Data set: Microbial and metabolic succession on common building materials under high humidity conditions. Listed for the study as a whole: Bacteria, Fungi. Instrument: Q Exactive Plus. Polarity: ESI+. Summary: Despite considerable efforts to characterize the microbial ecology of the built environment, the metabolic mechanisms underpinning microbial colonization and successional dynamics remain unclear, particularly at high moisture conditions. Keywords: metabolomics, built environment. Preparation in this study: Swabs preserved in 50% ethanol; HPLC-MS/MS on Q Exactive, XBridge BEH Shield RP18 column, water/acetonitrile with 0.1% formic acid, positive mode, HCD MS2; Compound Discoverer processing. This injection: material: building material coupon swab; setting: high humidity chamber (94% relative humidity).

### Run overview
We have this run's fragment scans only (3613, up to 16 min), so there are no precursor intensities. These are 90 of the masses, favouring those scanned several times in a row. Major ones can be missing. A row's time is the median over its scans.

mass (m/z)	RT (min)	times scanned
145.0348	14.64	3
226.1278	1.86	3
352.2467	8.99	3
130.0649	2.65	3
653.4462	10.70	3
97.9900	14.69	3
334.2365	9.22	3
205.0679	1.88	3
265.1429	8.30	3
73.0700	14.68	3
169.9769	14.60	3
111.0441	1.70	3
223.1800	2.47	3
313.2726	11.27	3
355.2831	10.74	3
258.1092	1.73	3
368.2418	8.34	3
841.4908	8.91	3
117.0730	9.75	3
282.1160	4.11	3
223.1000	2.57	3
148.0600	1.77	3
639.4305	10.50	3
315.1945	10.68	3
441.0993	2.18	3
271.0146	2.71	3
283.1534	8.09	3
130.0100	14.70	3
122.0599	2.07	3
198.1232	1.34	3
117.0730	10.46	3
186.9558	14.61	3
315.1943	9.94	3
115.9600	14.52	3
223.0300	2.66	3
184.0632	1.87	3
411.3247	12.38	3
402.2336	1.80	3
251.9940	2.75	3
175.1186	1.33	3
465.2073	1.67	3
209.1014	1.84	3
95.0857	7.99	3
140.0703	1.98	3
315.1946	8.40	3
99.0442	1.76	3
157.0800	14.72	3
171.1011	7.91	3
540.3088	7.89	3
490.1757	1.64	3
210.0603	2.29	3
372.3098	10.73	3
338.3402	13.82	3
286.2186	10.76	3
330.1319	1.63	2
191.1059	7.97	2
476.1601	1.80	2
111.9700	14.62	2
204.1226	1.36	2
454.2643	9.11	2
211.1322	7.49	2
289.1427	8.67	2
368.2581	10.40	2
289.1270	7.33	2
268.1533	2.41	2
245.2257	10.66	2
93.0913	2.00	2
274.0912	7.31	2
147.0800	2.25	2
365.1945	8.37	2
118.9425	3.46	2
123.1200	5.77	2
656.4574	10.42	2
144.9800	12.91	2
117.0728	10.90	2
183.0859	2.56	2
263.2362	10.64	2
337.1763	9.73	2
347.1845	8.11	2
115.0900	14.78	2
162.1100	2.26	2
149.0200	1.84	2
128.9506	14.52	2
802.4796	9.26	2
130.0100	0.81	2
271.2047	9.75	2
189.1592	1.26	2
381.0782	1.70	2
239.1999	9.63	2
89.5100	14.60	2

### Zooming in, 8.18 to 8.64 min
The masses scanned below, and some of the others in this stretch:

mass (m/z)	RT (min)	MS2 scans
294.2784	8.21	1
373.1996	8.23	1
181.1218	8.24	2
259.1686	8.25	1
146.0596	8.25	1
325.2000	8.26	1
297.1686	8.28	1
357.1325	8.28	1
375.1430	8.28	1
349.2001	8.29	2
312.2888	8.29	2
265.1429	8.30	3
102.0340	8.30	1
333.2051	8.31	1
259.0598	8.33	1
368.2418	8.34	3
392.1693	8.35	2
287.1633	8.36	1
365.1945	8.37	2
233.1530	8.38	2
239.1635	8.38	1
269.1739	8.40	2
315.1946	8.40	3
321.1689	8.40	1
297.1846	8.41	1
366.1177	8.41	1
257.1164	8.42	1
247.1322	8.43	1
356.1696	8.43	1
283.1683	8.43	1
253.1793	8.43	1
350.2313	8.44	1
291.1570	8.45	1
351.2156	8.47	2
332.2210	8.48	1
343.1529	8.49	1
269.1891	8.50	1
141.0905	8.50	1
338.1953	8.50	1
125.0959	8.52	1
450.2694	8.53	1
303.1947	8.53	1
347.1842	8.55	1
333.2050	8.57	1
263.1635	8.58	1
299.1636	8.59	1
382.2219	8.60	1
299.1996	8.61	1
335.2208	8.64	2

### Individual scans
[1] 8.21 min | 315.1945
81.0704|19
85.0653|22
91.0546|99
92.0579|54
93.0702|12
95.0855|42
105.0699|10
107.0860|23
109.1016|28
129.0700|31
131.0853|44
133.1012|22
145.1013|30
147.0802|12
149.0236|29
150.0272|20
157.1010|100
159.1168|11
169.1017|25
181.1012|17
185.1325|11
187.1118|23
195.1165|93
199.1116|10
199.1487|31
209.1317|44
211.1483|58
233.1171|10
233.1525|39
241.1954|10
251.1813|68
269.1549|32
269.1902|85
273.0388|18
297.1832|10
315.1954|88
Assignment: Composition C20H27O3+; not identified further. Estimated probability 1.00.
Fragment ions:
  81.0704 = C6H9+
  85.0653 = C5H9O+
  91.0546 = C7H7+
  93.0702 = C7H9+
  95.0855 = C7H11+
  105.0699 = C8H9+
  107.0860 = C8H11+
  109.1016 = C8H13+
  129.0700 = C10H9+
  131.0853 = C10H11+
  133.1012 = C10H13+
  145.1013 = C11H13+
  147.0802 = C10H11O+
  149.0236 = C8H5O3+
  157.1010 = C12H13+
  159.1168 = C12H15+
  169.1017 = C13H13+
  181.1012 = C14H13+
  185.1325 = C14H17+
  187.1118 = C13H15O+
  195.1165 = C15H15+
  199.1116 = C14H15O+
  199.1487 = C15H19+
  209.1317 = C16H17+
  211.1483 = C16H19+
  233.1171 = C14H17O3+
  241.1954 = C18H25+
  269.1549 = C18H21O2+
  269.1902 = C19H25O+
  315.1954 = C20H27O3+ (precursor)

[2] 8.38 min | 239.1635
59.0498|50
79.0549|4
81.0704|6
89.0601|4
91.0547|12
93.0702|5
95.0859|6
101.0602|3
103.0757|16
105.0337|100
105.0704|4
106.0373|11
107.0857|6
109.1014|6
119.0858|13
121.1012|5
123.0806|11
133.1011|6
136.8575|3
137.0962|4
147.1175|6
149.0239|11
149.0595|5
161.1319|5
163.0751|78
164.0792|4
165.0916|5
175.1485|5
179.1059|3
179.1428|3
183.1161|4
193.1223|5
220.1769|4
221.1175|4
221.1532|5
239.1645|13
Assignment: Composition C14H23O3+; not identified further. Estimated probability 0.99.
Fragment ions:
  59.0498 = C3H7O+
  79.0549 = C6H7+
  81.0704 = C6H9+
  91.0547 = C7H7+
  93.0702 = C7H9+
  95.0859 = C7H11+
  103.0757 = C5H11O2+
  105.0337 = C7H5O+
  107.0857 = C8H11+
  109.1014 = C8H13+
  119.0858 = C9H11+
  121.1012 = C9H13+
  123.0806 = C8H11O+
  133.1011 = C10H13+
  147.1175 = C11H15+
  161.1319 = C12H17+
  165.0916 = C10H13O2+
  175.1485 = C13H19+
  193.1223 = C12H17O2+
  221.1532 = C14H21O2+
  239.1645 = C14H23O3+ (precursor)

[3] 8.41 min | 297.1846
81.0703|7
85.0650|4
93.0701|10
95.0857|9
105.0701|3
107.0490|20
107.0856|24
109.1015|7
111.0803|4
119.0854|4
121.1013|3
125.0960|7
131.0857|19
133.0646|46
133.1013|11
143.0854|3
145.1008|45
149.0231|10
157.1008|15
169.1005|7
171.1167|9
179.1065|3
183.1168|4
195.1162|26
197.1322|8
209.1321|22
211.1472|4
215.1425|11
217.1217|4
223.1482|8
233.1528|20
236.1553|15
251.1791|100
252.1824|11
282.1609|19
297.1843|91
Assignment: Composition C20H25O2+; not identified further. Estimated probability 1.00.
Fragment ions:
  81.0703 = C6H9+
  93.0701 = C7H9+
  95.0857 = C7H11+
  107.0490 = C7H7O+
  107.0856 = C8H11+
  109.1015 = C8H13+
  125.0960 = C8H13O+
  131.0857 = C10H11+
  133.0646 = C9H9O+
  133.1013 = C10H13+
  145.1008 = C11H13+
  157.1008 = C12H13+
  169.1005 = C13H13+
  171.1167 = C13H15+
  195.1162 = C15H15+
  197.1322 = C15H17+
  209.1321 = C16H17+
  215.1425 = C15H19O+
  223.1482 = C17H19+
  233.1528 = C15H21O2+
  236.1553 = C18H20+•
  251.1791 = C19H23+
  282.1609 = C19H22O2+•
  297.1843 = C20H25O2+ (precursor)

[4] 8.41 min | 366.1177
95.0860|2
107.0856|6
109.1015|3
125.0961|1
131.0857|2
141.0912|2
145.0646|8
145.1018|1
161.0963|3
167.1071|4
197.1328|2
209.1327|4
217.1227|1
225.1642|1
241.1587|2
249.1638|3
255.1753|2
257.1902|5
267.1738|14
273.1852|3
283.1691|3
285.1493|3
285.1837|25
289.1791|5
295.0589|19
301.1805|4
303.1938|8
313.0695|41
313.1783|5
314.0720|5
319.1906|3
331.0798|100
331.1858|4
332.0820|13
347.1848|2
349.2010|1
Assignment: Best ion formula, uncertain: C17H20NO8+.

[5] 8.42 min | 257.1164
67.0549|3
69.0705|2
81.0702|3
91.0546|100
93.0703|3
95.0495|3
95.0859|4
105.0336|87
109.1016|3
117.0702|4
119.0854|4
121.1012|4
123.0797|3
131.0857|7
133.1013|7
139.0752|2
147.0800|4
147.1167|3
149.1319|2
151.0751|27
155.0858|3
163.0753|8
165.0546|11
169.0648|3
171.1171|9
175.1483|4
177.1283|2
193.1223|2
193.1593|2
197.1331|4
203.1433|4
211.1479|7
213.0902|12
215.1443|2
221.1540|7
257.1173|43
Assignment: Composition C16H17O3+; not identified further. Estimated probability 0.99.
Fragment ions:
  91.0546 = C7H7+
  105.0336 = C7H5O+
  131.0857 = C10H11+
  133.1013 = C10H13+
  151.0751 = C9H11O2+
  163.0753 = C10H11O2+
  165.0546 = C9H9O3+
  171.1171 = C13H15+
  213.0902 = C14H13O2+
  257.1173 = C16H17O3+ (precursor)

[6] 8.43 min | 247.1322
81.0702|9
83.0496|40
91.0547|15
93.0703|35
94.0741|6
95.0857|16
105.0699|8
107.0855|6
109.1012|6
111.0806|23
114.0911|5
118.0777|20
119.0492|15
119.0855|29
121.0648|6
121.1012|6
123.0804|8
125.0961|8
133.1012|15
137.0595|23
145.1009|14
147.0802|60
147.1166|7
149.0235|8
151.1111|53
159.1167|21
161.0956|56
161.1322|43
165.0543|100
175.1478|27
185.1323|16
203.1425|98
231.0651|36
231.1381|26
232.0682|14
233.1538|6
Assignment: Composition C15H19O3+; not identified further. Estimated probability 1.00.
Fragment ions:
  81.0702 = C6H9+
  83.0496 = C5H7O+
  91.0547 = C7H7+
  93.0703 = C7H9+
  95.0857 = C7H11+
  105.0699 = C8H9+
  107.0855 = C8H11+
  109.1012 = C8H13+
  111.0806 = C7H11O+
  118.0777 = C9H10+•
  119.0492 = C8H7O+
  119.0855 = C9H11+
  121.0648 = C8H9O+
  121.1012 = C9H13+
  123.0804 = C8H11O+
  125.0961 = C8H13O+
  133.1012 = C10H13+
  137.0595 = C8H9O2+
  145.1009 = C11H13+
  147.0802 = C10H11O+
  147.1166 = C11H15+
  149.0235 = C8H5O3+
  151.1111 = C10H15O+
  159.1167 = C12H15+
  161.0956 = C11H13O+
  161.1322 = C12H17+
  165.0543 = C9H9O3+
  175.1478 = C13H19+
  185.1323 = C14H17+
  203.1425 = C14H19O+

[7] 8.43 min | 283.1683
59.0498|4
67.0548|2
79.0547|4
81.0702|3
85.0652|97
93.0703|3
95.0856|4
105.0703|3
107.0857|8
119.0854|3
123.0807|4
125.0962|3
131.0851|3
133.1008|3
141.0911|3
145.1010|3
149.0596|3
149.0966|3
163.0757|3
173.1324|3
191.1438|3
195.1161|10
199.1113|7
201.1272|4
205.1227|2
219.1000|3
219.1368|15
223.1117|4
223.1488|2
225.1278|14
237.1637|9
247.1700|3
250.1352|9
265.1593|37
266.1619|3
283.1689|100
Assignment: Composition C19H23O2+; not identified further. Estimated probability 0.99.
Fragment ions:
  59.0498 = C3H7O+
  85.0652 = C5H9O+
  95.0856 = C7H11+
  107.0857 = C8H11+
  123.0807 = C8H11O+
  195.1161 = C15H15+
  199.1113 = C14H15O+
  225.1278 = C16H17O+
  237.1637 = C18H21+
  265.1593 = C19H21O+
  283.1689 = C19H23O2+ (precursor)

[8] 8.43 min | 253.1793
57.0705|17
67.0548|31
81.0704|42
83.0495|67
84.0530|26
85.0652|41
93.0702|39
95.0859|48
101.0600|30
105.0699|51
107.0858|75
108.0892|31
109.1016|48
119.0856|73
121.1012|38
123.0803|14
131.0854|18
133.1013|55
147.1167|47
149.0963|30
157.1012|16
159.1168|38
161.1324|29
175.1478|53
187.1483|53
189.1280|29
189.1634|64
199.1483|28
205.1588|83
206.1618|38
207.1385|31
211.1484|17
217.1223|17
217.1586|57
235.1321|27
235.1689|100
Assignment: C15H25O3+; most likely C15H24O3 as [M+H]+. No structure assigned. Estimated probability 0.92.
Fragment ions:
  57.0705 = C4H9+
  67.0548 = C5H7+
  81.0704 = C6H9+
  83.0495 = C5H7O+
  85.0652 = C5H9O+
  93.0702 = C7H9+
  95.0859 = C7H11+
  101.0600 = C5H9O2+
  105.0699 = C8H9+
  107.0858 = C8H11+
  109.1016 = C8H13+
  119.0856 = C9H11+
  121.1012 = C9H13+
  123.0803 = C8H11O+
  131.0854 = C10H11+
  133.1013 = C10H13+
  147.1167 = C11H15+
  149.0963 = C10H13O+
  157.1012 = C12H13+
  159.1168 = C12H15+
  161.1324 = C12H17+
  175.1478 = C13H19+
  187.1483 = C14H19+
  189.1280 = C13H17O+
  189.1634 = C14H21+
  199.1483 = C15H19+
  205.1588 = C14H21O+
  207.1385 = C13H19O2+
  217.1586 = C15H21O+
  235.1689 = C15H23O2+

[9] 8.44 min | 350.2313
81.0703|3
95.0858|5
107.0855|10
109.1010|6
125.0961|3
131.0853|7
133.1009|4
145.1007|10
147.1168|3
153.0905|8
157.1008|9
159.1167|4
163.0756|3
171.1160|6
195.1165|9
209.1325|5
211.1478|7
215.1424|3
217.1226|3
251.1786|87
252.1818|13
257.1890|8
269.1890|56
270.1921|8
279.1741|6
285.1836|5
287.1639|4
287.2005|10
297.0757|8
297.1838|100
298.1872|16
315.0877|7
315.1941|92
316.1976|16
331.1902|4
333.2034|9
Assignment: C20H32NO4+; most likely C20H28O4 as [M+NH4]+. No structure assigned. Estimated probability 0.95.
Structure candidates for C20H28O4 [M+NH4]+, most likely first:
  CC(C)(O)c1ccc2c(c1)C(O)CC1C(C)(C(=O)O)CCCC21C (0.05)
  C=C1C(O)CCC2(CO)CCC34C(=O)OC(CC3C)C3CC1C2C34 (0.03)
  7beta,12alpha-Dihydroxykaurenolide, C=C1CC23CC1C(O)CC2C1(C)CCCC2(C)C(=O)OC(C21)C3O (0.03)
  none of these (0.89)
Fragment ions:
  95.0858 = C7H11+
  107.0855 = C8H11+
  109.1010 = C8H13+
  131.0853 = C10H11+
  133.1009 = C10H13+
  145.1007 = C11H13+
  153.0905 = C9H13O2+
  157.1008 = C12H13+
  171.1160 = C13H15+
  251.1786 = C19H23+
  257.1890 = C18H25O+
  269.1890 = C19H25O+
  279.1741 = C20H23O+
  287.1639 = C18H23O3+
  287.2005 = C19H27O2+
  297.1838 = C20H25O2+

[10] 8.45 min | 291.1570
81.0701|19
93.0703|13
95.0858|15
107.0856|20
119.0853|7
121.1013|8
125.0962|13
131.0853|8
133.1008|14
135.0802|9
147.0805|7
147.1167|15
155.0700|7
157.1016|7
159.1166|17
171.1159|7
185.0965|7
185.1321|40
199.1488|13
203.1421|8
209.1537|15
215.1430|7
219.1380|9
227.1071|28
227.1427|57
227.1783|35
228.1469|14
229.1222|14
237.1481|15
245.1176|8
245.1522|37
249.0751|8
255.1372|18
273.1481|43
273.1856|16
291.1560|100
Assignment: Losses from the precursor: H2O to 273.1481, 2 H2O to 255.1372, CH2O2 to 245.1522, CH2O2 + H2O to 227.1427. Tentative formulas, best first: C17H23O4+ 0.78. If C17H23O4+: fragment formulas: 273.1481 C17H21O3+, 255.1372 C17H19O2+, 245.1176 C15H17O3+, 237.1481 C14H21O3+, 229.1222 C15H17O2+, 227.1427 C16H19O+, 227.1071 C15H15O2+, 219.1380 C14H19O2+, 215.1430 C15H19O+, 209.1537 C13H21O2+, 199.1488 C15H19+, 185.1321 C14H17+, 185.0965 C13H13O+, 159.1166 C12H15+, 157.1016 C12H13+, 155.0700 C8H11O3+, 147.1167 C11H15+, 147.0805 C10H11O+, 135.0802 C9H11O+, 133.1008 C10H13+, 131.0853 C10H11+, 125.0962 C8H13O+, 121.1013 C9H13+, 119.0853 C9H11+, 107.0856 C8H11+, 95.0858 C7H11+, 93.0703 C7H9+, 81.0701 C6H9+. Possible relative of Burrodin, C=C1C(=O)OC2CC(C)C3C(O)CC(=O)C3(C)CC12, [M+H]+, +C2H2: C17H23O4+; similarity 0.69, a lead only.

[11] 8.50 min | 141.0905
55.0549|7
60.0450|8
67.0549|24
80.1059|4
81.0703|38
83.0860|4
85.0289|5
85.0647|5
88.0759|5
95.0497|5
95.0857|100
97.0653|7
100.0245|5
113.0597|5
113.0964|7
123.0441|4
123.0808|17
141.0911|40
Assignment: Composition C8H13O2+; not identified further. Estimated probability 1.00.
Fragment ions:
  55.0549 = C4H7+
  67.0549 = C5H7+
  81.0703 = C6H9+
  83.0860 = C6H11+
  85.0289 = C4H5O2+
  85.0647 = C5H9O+
  95.0497 = C6H7O+
  95.0857 = C7H11+
  97.0653 = C6H9O+
  113.0597 = C6H9O2+
  113.0964 = C7H13O+
  123.0808 = C8H11O+
  141.0911 = C8H13O2+ (precursor)

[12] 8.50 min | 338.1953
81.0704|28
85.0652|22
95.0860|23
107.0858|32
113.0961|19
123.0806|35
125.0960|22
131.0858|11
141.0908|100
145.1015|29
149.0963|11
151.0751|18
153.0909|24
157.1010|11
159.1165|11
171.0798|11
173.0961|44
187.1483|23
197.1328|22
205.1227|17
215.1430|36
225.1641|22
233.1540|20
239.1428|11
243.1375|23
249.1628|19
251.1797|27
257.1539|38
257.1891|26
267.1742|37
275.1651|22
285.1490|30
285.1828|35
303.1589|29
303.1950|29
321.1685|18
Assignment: C18H28NO5+; most likely C18H24O5 as [M+NH4]+. No structure assigned. Estimated probability 0.96.
Structure candidates for C18H24O5 [M+NH4]+, most likely first:
  CC12CC(=O)C3C(CCC(=O)C3(C)CCC(=O)O)C1CCC2=O (0.16)
  none of these (0.84)
Fragment ions:
  81.0704 = C6H9+
  85.0652 = C5H9O+
  95.0860 = C7H11+
  107.0858 = C8H11+
  113.0961 = C7H13O+
  123.0806 = C8H11O+
  125.0960 = C8H13O+
  131.0858 = C10H11+
  141.0908 = C8H13O2+
  145.1015 = C11H13+
  149.0963 = C10H13O+
  151.0751 = C9H11O2+
  153.0909 = C9H13O2+
  157.1010 = C12H13+
  159.1165 = C12H15+
  171.0798 = C12H11O+
  173.0961 = C12H13O+
  187.1483 = C14H19+
  197.1328 = C15H17+
  205.1227 = C13H17O2+
  215.1430 = C15H19O+
  225.1641 = C17H21+
  233.1540 = C15H21O2+
  239.1428 = C17H19O+
  243.1375 = C16H19O2+
  257.1539 = C17H21O2+
  275.1651 = C17H23O3+
  285.1490 = C18H21O3+
  303.1589 = C18H23O4+
  321.1685 = C18H25O5+

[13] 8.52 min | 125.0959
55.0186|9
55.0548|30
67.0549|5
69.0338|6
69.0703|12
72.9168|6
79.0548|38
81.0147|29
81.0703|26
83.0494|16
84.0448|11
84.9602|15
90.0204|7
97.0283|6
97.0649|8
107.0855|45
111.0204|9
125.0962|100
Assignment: Composition C8H13O+; not identified further. Estimated probability 0.99.
Fragment ions:
  55.0186 = C3H3O+
  55.0548 = C4H7+
  67.0549 = C5H7+
  69.0338 = C4H5O+
  69.0703 = C5H9+
  79.0548 = C6H7+
  81.0703 = C6H9+
  83.0494 = C5H7O+
  97.0649 = C6H9O+
  107.0855 = C8H11+
  125.0962 = C8H13O+ (precursor)

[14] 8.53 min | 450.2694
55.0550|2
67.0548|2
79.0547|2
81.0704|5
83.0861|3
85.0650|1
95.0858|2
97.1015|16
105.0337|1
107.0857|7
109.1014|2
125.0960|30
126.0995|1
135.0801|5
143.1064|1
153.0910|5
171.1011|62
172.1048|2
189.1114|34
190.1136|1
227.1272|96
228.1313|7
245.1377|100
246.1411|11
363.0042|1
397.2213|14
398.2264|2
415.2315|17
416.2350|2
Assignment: Best ion formula, uncertain: C21H40NO9+.
Fragment ions:
  81.0704 = C6H9+
  97.1015 = C7H13+
  107.0857 = C8H11+
  125.0960 = C8H13O+
  135.0801 = C9H11O+
  153.0910 = C9H13O2+
  171.1011 = C9H15O3+
  189.1114 = C9H17O4+
  227.1272 = C12H19O4+
  245.1377 = C12H21O5+
  397.2213 = C21H33O7+
  415.2315 = C21H35O8+

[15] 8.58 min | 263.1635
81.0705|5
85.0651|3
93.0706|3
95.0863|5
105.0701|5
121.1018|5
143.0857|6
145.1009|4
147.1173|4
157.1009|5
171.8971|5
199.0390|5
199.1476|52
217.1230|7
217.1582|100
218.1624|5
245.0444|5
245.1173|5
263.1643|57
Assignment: Composition C16H23O3+; not identified further. Estimated probability 1.00.
Fragment ions:
  81.0705 = C6H9+
  95.0863 = C7H11+
  105.0701 = C8H9+
  121.1018 = C9H13+
  143.0857 = C11H11+
  147.1173 = C11H15+
  157.1009 = C12H13+
  199.1476 = C15H19+
  217.1230 = C14H17O2+
  217.1582 = C15H21O+
  263.1643 = C16H23O3+ (precursor)

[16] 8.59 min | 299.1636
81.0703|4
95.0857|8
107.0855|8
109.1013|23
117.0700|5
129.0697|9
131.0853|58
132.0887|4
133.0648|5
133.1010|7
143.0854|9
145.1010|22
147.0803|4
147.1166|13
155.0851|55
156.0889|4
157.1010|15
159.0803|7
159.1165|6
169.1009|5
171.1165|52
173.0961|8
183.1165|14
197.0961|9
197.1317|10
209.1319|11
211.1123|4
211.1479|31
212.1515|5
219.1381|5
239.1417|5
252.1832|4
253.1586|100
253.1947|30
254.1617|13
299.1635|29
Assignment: Composition C19H23O3+; not identified further. Estimated probability 1.00.
Fragment ions:
  81.0703 = C6H9+
  95.0857 = C7H11+
  107.0855 = C8H11+
  109.1013 = C8H13+
  117.0700 = C9H9+
  129.0697 = C10H9+
  131.0853 = C10H11+
  133.0648 = C9H9O+
  133.1010 = C10H13+
  143.0854 = C11H11+
  145.1010 = C11H13+
  147.0803 = C10H11O+
  147.1166 = C11H15+
  155.0851 = C12H11+
  157.1010 = C12H13+
  159.0803 = C11H11O+
  159.1165 = C12H15+
  169.1009 = C13H13+
  171.1165 = C13H15+
  173.0961 = C12H13O+
  183.1165 = C14H15+
  197.0961 = C14H13O+
  197.1317 = C15H17+
  209.1319 = C16H17+
  211.1123 = C15H15O+
  211.1479 = C16H19+
  219.1381 = C14H19O2+
  253.1586 = C18H21O+
  299.1635 = C19H23O3+ (precursor)

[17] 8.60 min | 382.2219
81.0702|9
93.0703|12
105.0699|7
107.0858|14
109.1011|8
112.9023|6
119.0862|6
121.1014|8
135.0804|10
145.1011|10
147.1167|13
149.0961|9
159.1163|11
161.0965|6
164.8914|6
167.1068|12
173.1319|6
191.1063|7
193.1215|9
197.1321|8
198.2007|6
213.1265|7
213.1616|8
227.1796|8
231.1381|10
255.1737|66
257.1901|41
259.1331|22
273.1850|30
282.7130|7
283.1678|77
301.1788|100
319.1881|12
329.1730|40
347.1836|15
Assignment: C20H32NO6+; most likely C20H28O6 as [M+NH4]+. No structure assigned. Estimated probability 0.98.
Structure candidates for C20H28O6 [M+NH4]+, most likely first:
  C=C1CC2(C=O)CC1(O)CCC2C1(C)CCCC(C)(C(=O)O)C1C(=O)O (0.09)
  C=C1CCC2C(C)(C(=O)O)CCCC2(C)C1CCC(=CC(=O)O)C(=O)O (0.04)
  none of these (0.87)
Fragment ions:
  81.0702 = C6H9+
  93.0703 = C7H9+
  105.0699 = C8H9+
  107.0858 = C8H11+
  109.1011 = C8H13+
  119.0862 = C9H11+
  121.1014 = C9H13+
  135.0804 = C9H11O+
  145.1011 = C11H13+
  147.1167 = C11H15+
  149.0961 = C10H13O+
  159.1163 = C12H15+
  161.0965 = C11H13O+
  167.1068 = C10H15O2+
  173.1319 = C13H17+
  191.1063 = C12H15O2+
  193.1215 = C12H17O2+
  197.1321 = C15H17+
  227.1796 = C17H23+
  231.1381 = C15H19O2+
  255.1737 = C18H23O+
  257.1901 = C18H25O+
  273.1850 = C18H25O2+
  301.1788 = C19H25O3+

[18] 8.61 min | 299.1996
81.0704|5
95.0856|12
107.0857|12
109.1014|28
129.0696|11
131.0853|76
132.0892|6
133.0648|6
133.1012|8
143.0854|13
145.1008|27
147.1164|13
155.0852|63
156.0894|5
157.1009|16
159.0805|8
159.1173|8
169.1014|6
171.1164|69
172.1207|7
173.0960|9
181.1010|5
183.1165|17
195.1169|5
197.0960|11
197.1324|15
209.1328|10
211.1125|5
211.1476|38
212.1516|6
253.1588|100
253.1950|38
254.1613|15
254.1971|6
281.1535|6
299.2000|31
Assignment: Composition C20H27O2+; not identified further. Estimated probability 1.00.
Fragment ions:
  81.0704 = C6H9+
  95.0856 = C7H11+
  107.0857 = C8H11+
  109.1014 = C8H13+
  129.0696 = C10H9+
  131.0853 = C10H11+
  133.0648 = C9H9O+
  133.1012 = C10H13+
  143.0854 = C11H11+
  145.1008 = C11H13+
  147.1164 = C11H15+
  155.0852 = C12H11+
  157.1009 = C12H13+
  159.0805 = C11H11O+
  159.1173 = C12H15+
  169.1014 = C13H13+
  171.1164 = C13H15+
  173.0960 = C12H13O+
  181.1010 = C14H13+
  183.1165 = C14H15+
  195.1169 = C15H15+
  197.0960 = C14H13O+
  197.1324 = C15H17+
  209.1328 = C16H17+
  211.1125 = C15H15O+
  211.1476 = C16H19+
  253.1588 = C18H21O+
  253.1950 = C19H25+
  299.2000 = C20H27O2+ (precursor)

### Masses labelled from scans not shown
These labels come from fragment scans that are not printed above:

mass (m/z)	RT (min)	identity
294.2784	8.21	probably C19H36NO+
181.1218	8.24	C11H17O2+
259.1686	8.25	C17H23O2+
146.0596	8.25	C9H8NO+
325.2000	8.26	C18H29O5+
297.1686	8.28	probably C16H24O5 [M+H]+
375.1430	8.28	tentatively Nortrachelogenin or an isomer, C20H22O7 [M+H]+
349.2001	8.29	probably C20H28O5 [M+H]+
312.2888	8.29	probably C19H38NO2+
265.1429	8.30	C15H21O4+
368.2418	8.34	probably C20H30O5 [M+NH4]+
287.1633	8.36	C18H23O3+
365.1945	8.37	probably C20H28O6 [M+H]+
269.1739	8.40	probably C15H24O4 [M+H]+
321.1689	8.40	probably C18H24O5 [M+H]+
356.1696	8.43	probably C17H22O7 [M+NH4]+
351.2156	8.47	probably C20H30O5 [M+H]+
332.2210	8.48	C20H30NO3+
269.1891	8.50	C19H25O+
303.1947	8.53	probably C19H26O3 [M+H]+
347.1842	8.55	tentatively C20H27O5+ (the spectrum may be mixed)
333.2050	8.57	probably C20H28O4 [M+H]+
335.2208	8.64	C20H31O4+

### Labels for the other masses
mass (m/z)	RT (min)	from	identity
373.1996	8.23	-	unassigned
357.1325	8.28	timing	probably [M+H-H2O]+ of the molecule that gives 375.1430 (tentatively Nortrachelogenin or an isomer)
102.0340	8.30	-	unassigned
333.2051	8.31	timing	probably [M+H-H2O]+ of the molecule that gives 368.2418 (C20H30O5)
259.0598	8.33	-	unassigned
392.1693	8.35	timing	probably [M+NH4]+ of the molecule that gives 375.1430 (tentatively Nortrachelogenin or an isomer)
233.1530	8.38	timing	probably [M+H-2H2O]+ of the molecule that gives 269.1739 (C15H24O4)
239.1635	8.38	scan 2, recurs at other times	C14H23O3+ (perhaps background, or a peak's tail)
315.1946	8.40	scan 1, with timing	probably [M+H-H2O]+ of the molecule that gives 350.2313 (C20H28O4)
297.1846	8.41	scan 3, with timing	probably [M+H-2H2O]+ of the molecule that gives 350.2313 (C20H28O4)
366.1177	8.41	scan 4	tentatively C17H20NO8+
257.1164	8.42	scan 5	C16H17O3+
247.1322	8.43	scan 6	C15H19O3+
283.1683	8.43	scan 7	C19H23O2+
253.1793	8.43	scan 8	probably C15H24O3 [M+H]+
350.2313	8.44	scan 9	probably C20H28O4 [M+NH4]+
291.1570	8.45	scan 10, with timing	probably [M+Na]+ of the molecule that gives 269.1739 (C15H24O4)
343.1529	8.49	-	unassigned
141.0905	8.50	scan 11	C8H13O2+
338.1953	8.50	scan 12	probably C18H24O5 [M+NH4]+
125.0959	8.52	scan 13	C8H13O+
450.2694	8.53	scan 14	tentatively C21H40NO9+
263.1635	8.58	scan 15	C16H23O3+
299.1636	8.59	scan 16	C19H23O3+
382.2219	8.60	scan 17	probably C20H28O6 [M+NH4]+
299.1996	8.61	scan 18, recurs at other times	C20H27O2+ (perhaps background, or a peak's tail)

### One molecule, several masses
- At 8.28 min, 3 masses probably come from one molecule, tentatively Nortrachelogenin or an isomer (C20H22O7): 375.1430 [M+H]+, 392.1693 [M+NH4]+ and 357.1325 [M+H-H2O]+.
- At 8.34 min, 2 masses probably come from one molecule, C20H30O5: 368.2418 [M+NH4]+ and 333.2051 [M+H-H2O]+.
- At 8.40 min, 3 masses probably come from one molecule, C15H24O4: 269.1739 [M+H]+, 291.1570 [M+Na]+ and 233.1530 [M+H-2H2O]+.
- At 8.44 min, 3 masses probably come from one molecule, C20H28O4: 350.2313 [M+NH4]+, 315.1946 [M+H-H2O]+ and 297.1846 [M+H-2H2O]+.